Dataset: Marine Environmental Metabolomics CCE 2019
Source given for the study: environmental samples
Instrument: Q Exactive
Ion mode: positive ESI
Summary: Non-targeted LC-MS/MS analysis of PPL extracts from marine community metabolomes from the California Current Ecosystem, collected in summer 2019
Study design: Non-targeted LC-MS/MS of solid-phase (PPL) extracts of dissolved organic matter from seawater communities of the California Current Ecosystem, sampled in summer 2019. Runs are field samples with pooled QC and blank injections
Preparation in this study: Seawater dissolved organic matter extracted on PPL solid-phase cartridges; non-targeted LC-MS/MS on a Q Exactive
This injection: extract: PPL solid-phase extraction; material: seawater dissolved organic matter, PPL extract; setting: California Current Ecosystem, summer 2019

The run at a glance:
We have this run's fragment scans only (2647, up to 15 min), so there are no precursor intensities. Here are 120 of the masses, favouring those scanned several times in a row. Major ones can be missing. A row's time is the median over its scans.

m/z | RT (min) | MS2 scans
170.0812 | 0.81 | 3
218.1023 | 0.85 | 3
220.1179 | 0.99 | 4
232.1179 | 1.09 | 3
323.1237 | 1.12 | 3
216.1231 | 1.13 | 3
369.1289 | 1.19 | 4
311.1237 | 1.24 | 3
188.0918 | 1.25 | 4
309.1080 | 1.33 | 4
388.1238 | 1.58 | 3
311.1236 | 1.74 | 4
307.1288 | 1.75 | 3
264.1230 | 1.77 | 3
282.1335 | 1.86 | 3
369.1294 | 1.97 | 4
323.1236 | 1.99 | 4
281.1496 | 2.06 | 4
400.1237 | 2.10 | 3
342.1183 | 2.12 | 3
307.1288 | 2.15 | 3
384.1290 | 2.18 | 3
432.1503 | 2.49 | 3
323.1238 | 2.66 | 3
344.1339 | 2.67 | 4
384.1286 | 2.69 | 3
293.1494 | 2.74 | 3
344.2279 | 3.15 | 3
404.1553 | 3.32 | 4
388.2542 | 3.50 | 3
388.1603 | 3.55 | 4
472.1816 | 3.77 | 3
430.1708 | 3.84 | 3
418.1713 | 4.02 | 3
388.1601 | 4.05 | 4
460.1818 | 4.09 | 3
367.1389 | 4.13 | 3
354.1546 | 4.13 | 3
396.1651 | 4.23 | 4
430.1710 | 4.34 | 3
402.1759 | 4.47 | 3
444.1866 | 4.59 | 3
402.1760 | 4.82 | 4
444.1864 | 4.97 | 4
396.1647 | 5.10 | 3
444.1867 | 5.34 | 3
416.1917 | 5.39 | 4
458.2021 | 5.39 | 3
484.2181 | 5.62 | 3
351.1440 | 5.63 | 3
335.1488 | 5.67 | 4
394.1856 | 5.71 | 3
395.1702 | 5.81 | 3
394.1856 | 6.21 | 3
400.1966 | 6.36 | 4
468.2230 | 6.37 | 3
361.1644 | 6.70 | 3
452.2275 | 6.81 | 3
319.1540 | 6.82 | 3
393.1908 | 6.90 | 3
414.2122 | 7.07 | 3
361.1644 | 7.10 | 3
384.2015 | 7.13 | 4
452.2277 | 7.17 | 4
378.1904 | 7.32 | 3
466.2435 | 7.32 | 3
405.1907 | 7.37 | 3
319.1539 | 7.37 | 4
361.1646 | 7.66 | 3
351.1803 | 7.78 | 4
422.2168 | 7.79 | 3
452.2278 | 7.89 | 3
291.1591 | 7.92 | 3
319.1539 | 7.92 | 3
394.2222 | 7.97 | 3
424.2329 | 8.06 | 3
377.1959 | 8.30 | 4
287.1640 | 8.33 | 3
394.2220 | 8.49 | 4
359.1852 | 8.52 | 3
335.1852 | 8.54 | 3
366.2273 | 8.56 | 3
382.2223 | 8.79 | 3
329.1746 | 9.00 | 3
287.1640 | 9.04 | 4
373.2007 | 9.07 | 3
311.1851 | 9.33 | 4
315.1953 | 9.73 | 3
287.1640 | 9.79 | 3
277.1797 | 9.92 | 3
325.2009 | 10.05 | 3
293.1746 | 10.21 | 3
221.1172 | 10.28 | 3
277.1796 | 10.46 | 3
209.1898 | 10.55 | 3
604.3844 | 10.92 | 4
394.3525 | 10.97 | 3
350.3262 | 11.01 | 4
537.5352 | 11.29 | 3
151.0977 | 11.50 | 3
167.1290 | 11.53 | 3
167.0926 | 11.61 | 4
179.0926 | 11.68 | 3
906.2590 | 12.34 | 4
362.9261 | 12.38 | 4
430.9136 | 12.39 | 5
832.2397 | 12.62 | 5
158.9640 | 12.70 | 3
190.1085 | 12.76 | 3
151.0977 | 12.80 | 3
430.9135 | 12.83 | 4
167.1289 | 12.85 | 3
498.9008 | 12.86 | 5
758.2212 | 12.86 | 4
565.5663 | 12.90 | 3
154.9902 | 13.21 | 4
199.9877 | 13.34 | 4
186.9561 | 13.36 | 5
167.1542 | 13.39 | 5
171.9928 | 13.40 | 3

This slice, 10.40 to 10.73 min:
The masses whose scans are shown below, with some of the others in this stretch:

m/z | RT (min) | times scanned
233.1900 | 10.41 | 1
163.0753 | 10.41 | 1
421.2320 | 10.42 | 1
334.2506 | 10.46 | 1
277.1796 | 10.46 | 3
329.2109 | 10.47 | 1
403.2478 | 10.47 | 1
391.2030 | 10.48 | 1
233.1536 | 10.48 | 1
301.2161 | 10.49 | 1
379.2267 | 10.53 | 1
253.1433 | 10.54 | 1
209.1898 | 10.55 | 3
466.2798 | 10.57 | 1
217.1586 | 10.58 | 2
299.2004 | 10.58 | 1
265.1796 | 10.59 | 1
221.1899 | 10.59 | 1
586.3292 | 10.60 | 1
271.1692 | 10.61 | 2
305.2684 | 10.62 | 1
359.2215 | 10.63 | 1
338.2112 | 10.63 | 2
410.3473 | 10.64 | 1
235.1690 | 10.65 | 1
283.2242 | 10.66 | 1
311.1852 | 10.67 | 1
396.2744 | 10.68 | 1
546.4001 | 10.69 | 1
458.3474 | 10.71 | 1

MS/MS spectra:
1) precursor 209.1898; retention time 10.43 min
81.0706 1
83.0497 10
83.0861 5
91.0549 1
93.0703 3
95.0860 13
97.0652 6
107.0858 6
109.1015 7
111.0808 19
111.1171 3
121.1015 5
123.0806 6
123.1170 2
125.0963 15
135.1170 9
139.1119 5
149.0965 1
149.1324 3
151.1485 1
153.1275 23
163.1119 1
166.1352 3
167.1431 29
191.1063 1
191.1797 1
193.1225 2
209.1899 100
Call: The ion is C14H25O+.
Fragment ions:
  209.1899: C14H25O+ precursor
  191.1797: C14H23+ (loss of H2O)
  167.1431: C11H19O+ (loss of C3H6)
  153.1275: C10H17O+ (loss of C4H8)
  151.1485: C11H19+ (loss of C3H6O)
  149.1324: C11H17+ (loss of C3H8O)
  139.1119: C9H15O+ (loss of C5H10)
  135.1170: C10H15+ (loss of C4H10O)
  125.0963: C8H13O+ (loss of C6H12)
  123.1170: C9H15+ (loss of C5H10O)
  123.0806: C8H11O+ (loss of C6H14)
  121.1015: C9H13+ (loss of C5H12O)
  111.1171: C8H15+ (loss of C6H10O)
  111.0808: C7H11O+ (loss of C7H14)
  109.1015: C8H13+
  107.0858: C8H11+
  97.0652: C6H9O+
  95.0860: C7H11+
  93.0703: C7H9+
  83.0861: C6H11+
  83.0497: C5H7O+
  81.0706: C6H9+

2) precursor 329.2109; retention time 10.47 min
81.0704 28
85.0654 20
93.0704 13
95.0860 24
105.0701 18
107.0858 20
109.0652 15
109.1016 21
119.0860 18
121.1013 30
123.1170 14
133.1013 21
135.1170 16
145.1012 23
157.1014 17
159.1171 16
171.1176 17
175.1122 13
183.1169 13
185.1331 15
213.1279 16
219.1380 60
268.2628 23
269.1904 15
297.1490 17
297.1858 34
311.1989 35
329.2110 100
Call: The ion is C21H29O3+.
Fragment ions:
  329.2110: C21H29O3+ precursor
  297.1858: C20H25O2+ (loss of CH4O)
  269.1904: C19H25O+ (loss of C2H4O2)
  219.1380: C14H19O2+
  213.1279: C15H17O+
  185.1331: C14H17+
  183.1169: C14H15+
  175.1122: C12H15O+
  171.1176: C13H15+
  159.1171: C12H15+
  135.1170: C10H15+
  133.1013: C10H13+
  123.1170: C9H15+
  121.1013: C9H13+
  119.0860: C9H11+
  109.1016: C8H13+
  109.0652: C7H9O+
  107.0858: C8H11+
  105.0701: C8H9+
  95.0860: C7H11+
  93.0704: C7H9+
  85.0654: C5H9O+
  81.0704: C6H9+

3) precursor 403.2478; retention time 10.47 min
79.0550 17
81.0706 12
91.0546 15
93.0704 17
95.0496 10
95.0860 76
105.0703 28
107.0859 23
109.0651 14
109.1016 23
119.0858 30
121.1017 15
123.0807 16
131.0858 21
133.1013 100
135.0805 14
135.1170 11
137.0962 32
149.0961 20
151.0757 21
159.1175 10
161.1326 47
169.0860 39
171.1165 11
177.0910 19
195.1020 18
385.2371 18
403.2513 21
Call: The ion is C24H35O5+.
Fragment ions:
  403.2513: C24H35O5+ precursor
  195.1020: C11H15O3+
  177.0910: C11H13O2+
  171.1165: C13H15+
  169.0860: C9H13O3+
  161.1326: C12H17+
  159.1175: C12H15+
  151.0757: C9H11O2+
  149.0961: C10H13O+
  137.0962: C9H13O+
  135.1170: C10H15+
  135.0805: C9H11O+
  133.1013: C10H13+
  131.0858: C10H11+
  123.0807: C8H11O+
  121.1017: C9H13+
  119.0858: C9H11+
  109.1016: C8H13+
  109.0651: C7H9O+
  107.0859: C8H11+
  105.0703: C8H9+
  95.0860: C7H11+
  95.0496: C6H7O+
  93.0704: C7H9+
  91.0546: C7H7+
  81.0706: C6H9+
  79.0550: C6H7+

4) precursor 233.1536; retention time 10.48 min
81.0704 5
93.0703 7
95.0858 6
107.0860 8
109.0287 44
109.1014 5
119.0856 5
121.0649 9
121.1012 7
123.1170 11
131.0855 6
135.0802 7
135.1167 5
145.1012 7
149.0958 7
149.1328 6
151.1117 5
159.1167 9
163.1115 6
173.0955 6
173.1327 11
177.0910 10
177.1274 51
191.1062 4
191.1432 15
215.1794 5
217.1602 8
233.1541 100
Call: The ion is C15H21O2+.
Fragment ions:
  233.1541: C15H21O2+ precursor
  191.1432: C13H19O+ (loss of C2H2O)
  191.1062: C12H15O2+ (loss of C3H6)
  177.1274: C12H17O+ (loss of C3H4O)
  177.0910: C11H13O2+ (loss of C4H8)
  173.1327: C13H17+ (loss of C2H4O2)
  163.1115: C11H15O+ (loss of C4H6O)
  159.1167: C12H15+ (loss of C3H6O2)
  151.1117: C10H15O+ (loss of C5H6O)
  149.1328: C11H17+ (loss of C4H4O2)
  149.0958: C10H13O+ (loss of C5H8O)
  135.1167: C10H15+ (loss of C5H6O2)
  135.0802: C9H11O+ (loss of C6H10O)
  131.0855: C10H11+
  123.1170: C9H15+
  121.1012: C9H13+
  121.0649: C8H9O+
  119.0856: C9H11+
  109.1014: C8H13+
  109.0287: C6H5O2+
  107.0860: C8H11+
  95.0858: C7H11+
  93.0703: C7H9+
  81.0704: C6H9+

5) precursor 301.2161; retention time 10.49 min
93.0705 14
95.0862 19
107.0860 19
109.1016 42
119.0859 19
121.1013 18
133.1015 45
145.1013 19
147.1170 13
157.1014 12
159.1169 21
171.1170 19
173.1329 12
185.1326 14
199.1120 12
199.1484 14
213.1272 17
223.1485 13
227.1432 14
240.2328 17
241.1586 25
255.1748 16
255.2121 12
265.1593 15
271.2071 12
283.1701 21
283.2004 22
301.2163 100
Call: The ion is C20H29O2+.
Fragment ions:
  301.2163: C20H29O2+ precursor
  271.2071: C19H27O+ (loss of CH2O)
  255.2121: C19H27+ (loss of CH2O2)
  255.1748: C18H23O+ (loss of C2H6O)
  241.1586: C17H21O+ (loss of C3H8O)
  227.1432: C16H19O+ (loss of C4H10O)
  223.1485: C17H19+
  213.1272: C15H17O+ (loss of C5H12O)
  199.1484: C15H19+
  199.1120: C14H15O+
  185.1326: C14H17+
  173.1329: C13H17+
  171.1170: C13H15+
  159.1169: C12H15+
  147.1170: C11H15+
  133.1015: C10H13+
  121.1013: C9H13+
  119.0859: C9H11+
  109.1016: C8H13+
  107.0860: C8H11+
  95.0862: C7H11+
  93.0705: C7H9+

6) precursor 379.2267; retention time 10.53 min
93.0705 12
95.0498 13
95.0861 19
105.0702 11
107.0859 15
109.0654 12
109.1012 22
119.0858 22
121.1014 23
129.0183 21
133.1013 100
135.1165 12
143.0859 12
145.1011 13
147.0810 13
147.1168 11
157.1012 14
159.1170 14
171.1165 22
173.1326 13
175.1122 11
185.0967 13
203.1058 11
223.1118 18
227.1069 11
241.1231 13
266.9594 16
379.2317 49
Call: The ion is C25H31O3+.
Fragment ions:
  379.2317: C25H31O3+ precursor
  241.1231: C16H17O2+
  227.1069: C15H15O2+
  223.1118: C16H15O+
  185.0967: C13H13O+
  175.1122: C12H15O+
  173.1326: C13H17+
  171.1165: C13H15+
  159.1170: C12H15+
  147.1168: C11H15+
  147.0810: C10H11O+
  143.0859: C11H11+
  135.1165: C10H15+
  133.1013: C10H13+
  121.1014: C9H13+
  119.0858: C9H11+
  109.1012: C8H13+
  109.0654: C7H9O+
  107.0859: C8H11+
  105.0702: C8H9+
  95.0861: C7H11+
  95.0498: C6H7O+
  93.0705: C7H9+

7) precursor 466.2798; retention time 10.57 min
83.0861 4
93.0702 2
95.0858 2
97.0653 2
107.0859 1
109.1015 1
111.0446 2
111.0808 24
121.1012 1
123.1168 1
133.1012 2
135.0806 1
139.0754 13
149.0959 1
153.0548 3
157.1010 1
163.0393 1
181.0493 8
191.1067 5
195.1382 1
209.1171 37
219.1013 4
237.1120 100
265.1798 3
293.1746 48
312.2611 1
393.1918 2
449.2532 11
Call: Likely formula C25H36O7 ([M+NH4]+, ion C25H40NO7+).
Fragment ions:
  449.2532: C25H37O7+ (loss of NH3)
  293.1746: C17H25O4+
  237.1120: C13H17O4+
  219.1013: C13H15O3+
  209.1171: C12H17O3+
  191.1067: C12H15O2+
  181.0493: C9H9O4+
  139.0754: C8H11O2+
  111.0808: C7H11O+

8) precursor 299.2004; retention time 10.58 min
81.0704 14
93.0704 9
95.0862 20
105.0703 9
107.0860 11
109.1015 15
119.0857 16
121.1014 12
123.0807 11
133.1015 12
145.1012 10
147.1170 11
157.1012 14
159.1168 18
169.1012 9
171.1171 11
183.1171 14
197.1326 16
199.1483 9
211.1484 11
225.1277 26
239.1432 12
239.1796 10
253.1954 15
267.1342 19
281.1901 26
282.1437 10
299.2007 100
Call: The ion is C20H27O2+.
Fragment ions:
  299.2007: C20H27O2+ precursor
  281.1901: C20H25O+ (loss of H2O)
  253.1954: C19H25+ (loss of CH2O2)
  239.1796: C18H23+ (loss of C2H4O2)
  239.1432: C17H19O+ (loss of C3H8O)
  225.1277: C16H17O+ (loss of C4H10O)
  211.1484: C16H19+ (loss of C4H8O2)
  199.1483: C15H19+
  197.1326: C15H17+
  183.1171: C14H15+
  171.1171: C13H15+
  169.1012: C13H13+
  159.1168: C12H15+
  147.1170: C11H15+
  133.1015: C10H13+
  123.0807: C8H11O+
  121.1014: C9H13+
  119.0857: C9H11+
  109.1015: C8H13+
  107.0860: C8H11+
  105.0703: C8H9+
  95.0862: C7H11+
  93.0704: C7H9+
  81.0704: C6H9+

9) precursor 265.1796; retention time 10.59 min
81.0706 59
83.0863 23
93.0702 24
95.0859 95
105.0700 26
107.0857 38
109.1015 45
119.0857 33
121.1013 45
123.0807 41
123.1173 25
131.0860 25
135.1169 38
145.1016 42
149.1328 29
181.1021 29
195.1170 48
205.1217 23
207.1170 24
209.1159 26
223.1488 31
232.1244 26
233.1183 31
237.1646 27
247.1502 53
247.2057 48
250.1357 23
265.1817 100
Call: The ion is C16H25O3+.
Fragment ions:
  265.1817: C16H25O3+ precursor
  195.1170: C15H15+
  181.1021: C14H13+
  149.1328: C11H17+
  135.1169: C10H15+
  131.0860: C10H11+
  123.1173: C9H15+
  123.0807: C8H11O+
  121.1013: C9H13+
  119.0857: C9H11+
  109.1015: C8H13+
  107.0857: C8H11+
  105.0700: C8H9+
  95.0859: C7H11+
  93.0702: C7H9+
  83.0863: C6H11+
  81.0706: C6H9+
Ranked candidates for C16H24O3 [M+H]+:
  0.19 COC(=O)C1OC1(C)C=CC1C(C)=CCCC1(C)C
  0.81 other

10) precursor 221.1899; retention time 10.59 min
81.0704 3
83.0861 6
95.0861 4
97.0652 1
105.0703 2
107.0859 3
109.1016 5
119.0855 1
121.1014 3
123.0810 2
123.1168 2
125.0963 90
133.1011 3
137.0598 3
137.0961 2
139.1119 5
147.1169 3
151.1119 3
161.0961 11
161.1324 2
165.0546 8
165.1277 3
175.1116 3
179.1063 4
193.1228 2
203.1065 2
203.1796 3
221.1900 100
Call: The ion is C15H25O+.
Fragment ions:
  221.1900: C15H25O+ precursor
  139.1119: C9H15O+ (loss of C6H10)
  125.0963: C8H13O+ (loss of C7H12)
  109.1016: C8H13+
  95.0861: C7H11+
  83.0861: C6H11+

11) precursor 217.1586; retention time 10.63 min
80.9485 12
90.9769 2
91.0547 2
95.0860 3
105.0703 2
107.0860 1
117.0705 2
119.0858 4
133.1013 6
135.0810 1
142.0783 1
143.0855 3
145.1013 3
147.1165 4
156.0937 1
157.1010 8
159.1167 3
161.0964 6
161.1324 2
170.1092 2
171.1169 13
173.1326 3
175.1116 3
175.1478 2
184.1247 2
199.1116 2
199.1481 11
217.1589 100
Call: The ion is C15H21O+.
Fragment ions:
  217.1589: C15H21O+ precursor
  199.1481: C15H19+ (loss of H2O)
  184.1247: C14H16+•
  175.1478: C13H19+ (loss of C2H2O)
  175.1116: C12H15O+ (loss of C3H6)
  173.1326: C13H17+ (loss of C2H4O)
  171.1169: C13H15+ (loss of C2H6O)
  170.1092: C13H14+•
  161.1324: C12H17+ (loss of C3H4O)
  161.0964: C11H13O+ (loss of C4H8)
  159.1167: C12H15+ (loss of C3H6O)
  156.0937: C12H12+•
  147.1165: C11H15+ (loss of C4H6O)
  143.0855: C11H11+ (loss of C4H10O)
  135.0810: C9H11O+ (loss of C6H10)
  133.1013: C10H13+ (loss of C5H8O)
  119.0858: C9H11+ (loss of C6H10O)
  117.0705: C9H9+
  107.0860: C8H11+
  105.0703: C8H9+
  95.0860: C7H11+
  91.0547: C7H7+

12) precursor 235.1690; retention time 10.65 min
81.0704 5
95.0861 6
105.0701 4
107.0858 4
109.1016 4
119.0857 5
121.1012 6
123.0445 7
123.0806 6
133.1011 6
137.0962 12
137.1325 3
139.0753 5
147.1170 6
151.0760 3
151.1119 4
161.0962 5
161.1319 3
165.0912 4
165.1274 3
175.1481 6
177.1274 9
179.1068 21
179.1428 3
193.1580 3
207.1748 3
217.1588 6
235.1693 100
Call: Likely formula C15H22O2 ([M+H]+, ion C15H23O2+).
Fragment ions:
  235.1693: C15H23O2+ precursor
  217.1588: C15H21O+ (loss of H2O)
  207.1748: C14H23O+ (loss of CO)
  179.1428: C12H19O+ (loss of C3H4O)
  179.1068: C11H15O2+ (loss of C4H8)
  177.1274: C12H17O+ (loss of C3H6O)
  175.1481: C13H19+ (loss of C2H4O2)
  165.1274: C11H17O+ (loss of C4H6O)
  165.0912: C10H13O2+ (loss of C5H10)
  161.0962: C11H13O+ (loss of C4H10O)
  151.1119: C10H15O+ (loss of C5H8O)
  151.0760: C9H11O2+ (loss of C6H12)
  147.1170: C11H15+ (loss of C4H8O2)
  139.0753: C8H11O2+ (loss of C7H12)
  137.1325: C10H17+ (loss of C5H6O2)
  137.0962: C9H13O+ (loss of C6H10O)
  133.1011: C10H13+
  123.0806: C8H11O+
  123.0445: C7H7O2+
  121.1012: C9H13+
  119.0857: C9H11+
  109.1016: C8H13+
  107.0858: C8H11+
  105.0701: C8H9+
  95.0861: C7H11+
  81.0704: C6H9+
Ranked candidates for C15H22O2 [M+H]+:
  0.15 3,5-Ditert-butyl-4-hydroxybenzaldehyde, CC(C)(C)c1cc(C=O)cc(C(C)(C)C)c1O
  0.85 other

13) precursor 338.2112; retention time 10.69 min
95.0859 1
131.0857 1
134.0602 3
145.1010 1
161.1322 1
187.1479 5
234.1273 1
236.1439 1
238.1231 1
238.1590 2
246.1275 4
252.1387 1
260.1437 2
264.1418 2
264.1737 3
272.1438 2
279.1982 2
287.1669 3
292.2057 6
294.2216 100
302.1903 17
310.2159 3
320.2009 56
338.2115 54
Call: The ion is C22H28NO2+.
Fragment ions:
  338.2115: C22H28NO2+ precursor
  320.2009: C22H26NO+ (loss of H2O)
  302.1903: C22H24N+ (loss of 2 H2O)
  294.2216: C21H28N+ (loss of CO2)
  187.1479: C14H19+

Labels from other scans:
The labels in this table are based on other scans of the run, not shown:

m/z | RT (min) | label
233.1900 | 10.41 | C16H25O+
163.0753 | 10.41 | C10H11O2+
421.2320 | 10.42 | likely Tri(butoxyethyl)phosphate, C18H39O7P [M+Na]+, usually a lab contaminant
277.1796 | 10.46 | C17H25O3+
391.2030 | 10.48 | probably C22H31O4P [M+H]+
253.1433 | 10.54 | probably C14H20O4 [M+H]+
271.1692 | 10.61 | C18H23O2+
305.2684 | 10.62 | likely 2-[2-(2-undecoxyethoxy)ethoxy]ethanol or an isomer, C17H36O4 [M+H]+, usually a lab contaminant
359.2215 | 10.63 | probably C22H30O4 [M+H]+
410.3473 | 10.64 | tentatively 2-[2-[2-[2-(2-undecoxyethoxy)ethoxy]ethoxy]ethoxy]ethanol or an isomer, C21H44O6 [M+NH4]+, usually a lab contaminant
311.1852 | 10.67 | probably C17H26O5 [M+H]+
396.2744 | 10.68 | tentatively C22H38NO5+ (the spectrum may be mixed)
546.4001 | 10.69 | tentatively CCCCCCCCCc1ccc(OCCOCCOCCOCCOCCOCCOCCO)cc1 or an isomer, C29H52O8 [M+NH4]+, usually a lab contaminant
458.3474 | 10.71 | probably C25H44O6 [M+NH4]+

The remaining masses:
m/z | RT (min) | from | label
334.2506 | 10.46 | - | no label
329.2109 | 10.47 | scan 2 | C21H29O3+
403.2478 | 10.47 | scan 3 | C24H35O5+
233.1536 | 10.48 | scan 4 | C15H21O2+
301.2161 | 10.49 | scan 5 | C20H29O2+
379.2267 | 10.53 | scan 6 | C25H31O3+
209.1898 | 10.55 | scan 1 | C14H25O+
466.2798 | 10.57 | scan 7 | probably C25H36O7 [M+NH4]+
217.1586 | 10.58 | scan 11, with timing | probably [M+H-H2O]+ of the molecule that gives 235.1690 (C15H22O2)
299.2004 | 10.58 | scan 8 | C20H27O2+
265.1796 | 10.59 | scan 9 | C16H25O3+
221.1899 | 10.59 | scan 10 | C15H25O+
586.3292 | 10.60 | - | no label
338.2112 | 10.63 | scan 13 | C22H28NO2+
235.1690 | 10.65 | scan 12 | probably C15H22O2 [M+H]+
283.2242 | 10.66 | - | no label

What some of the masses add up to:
- At 10.65 min, 2 masses probably come from one molecule, C15H22O2: 235.1690 [M+H]+ and 217.1586 [M+H-H2O]+.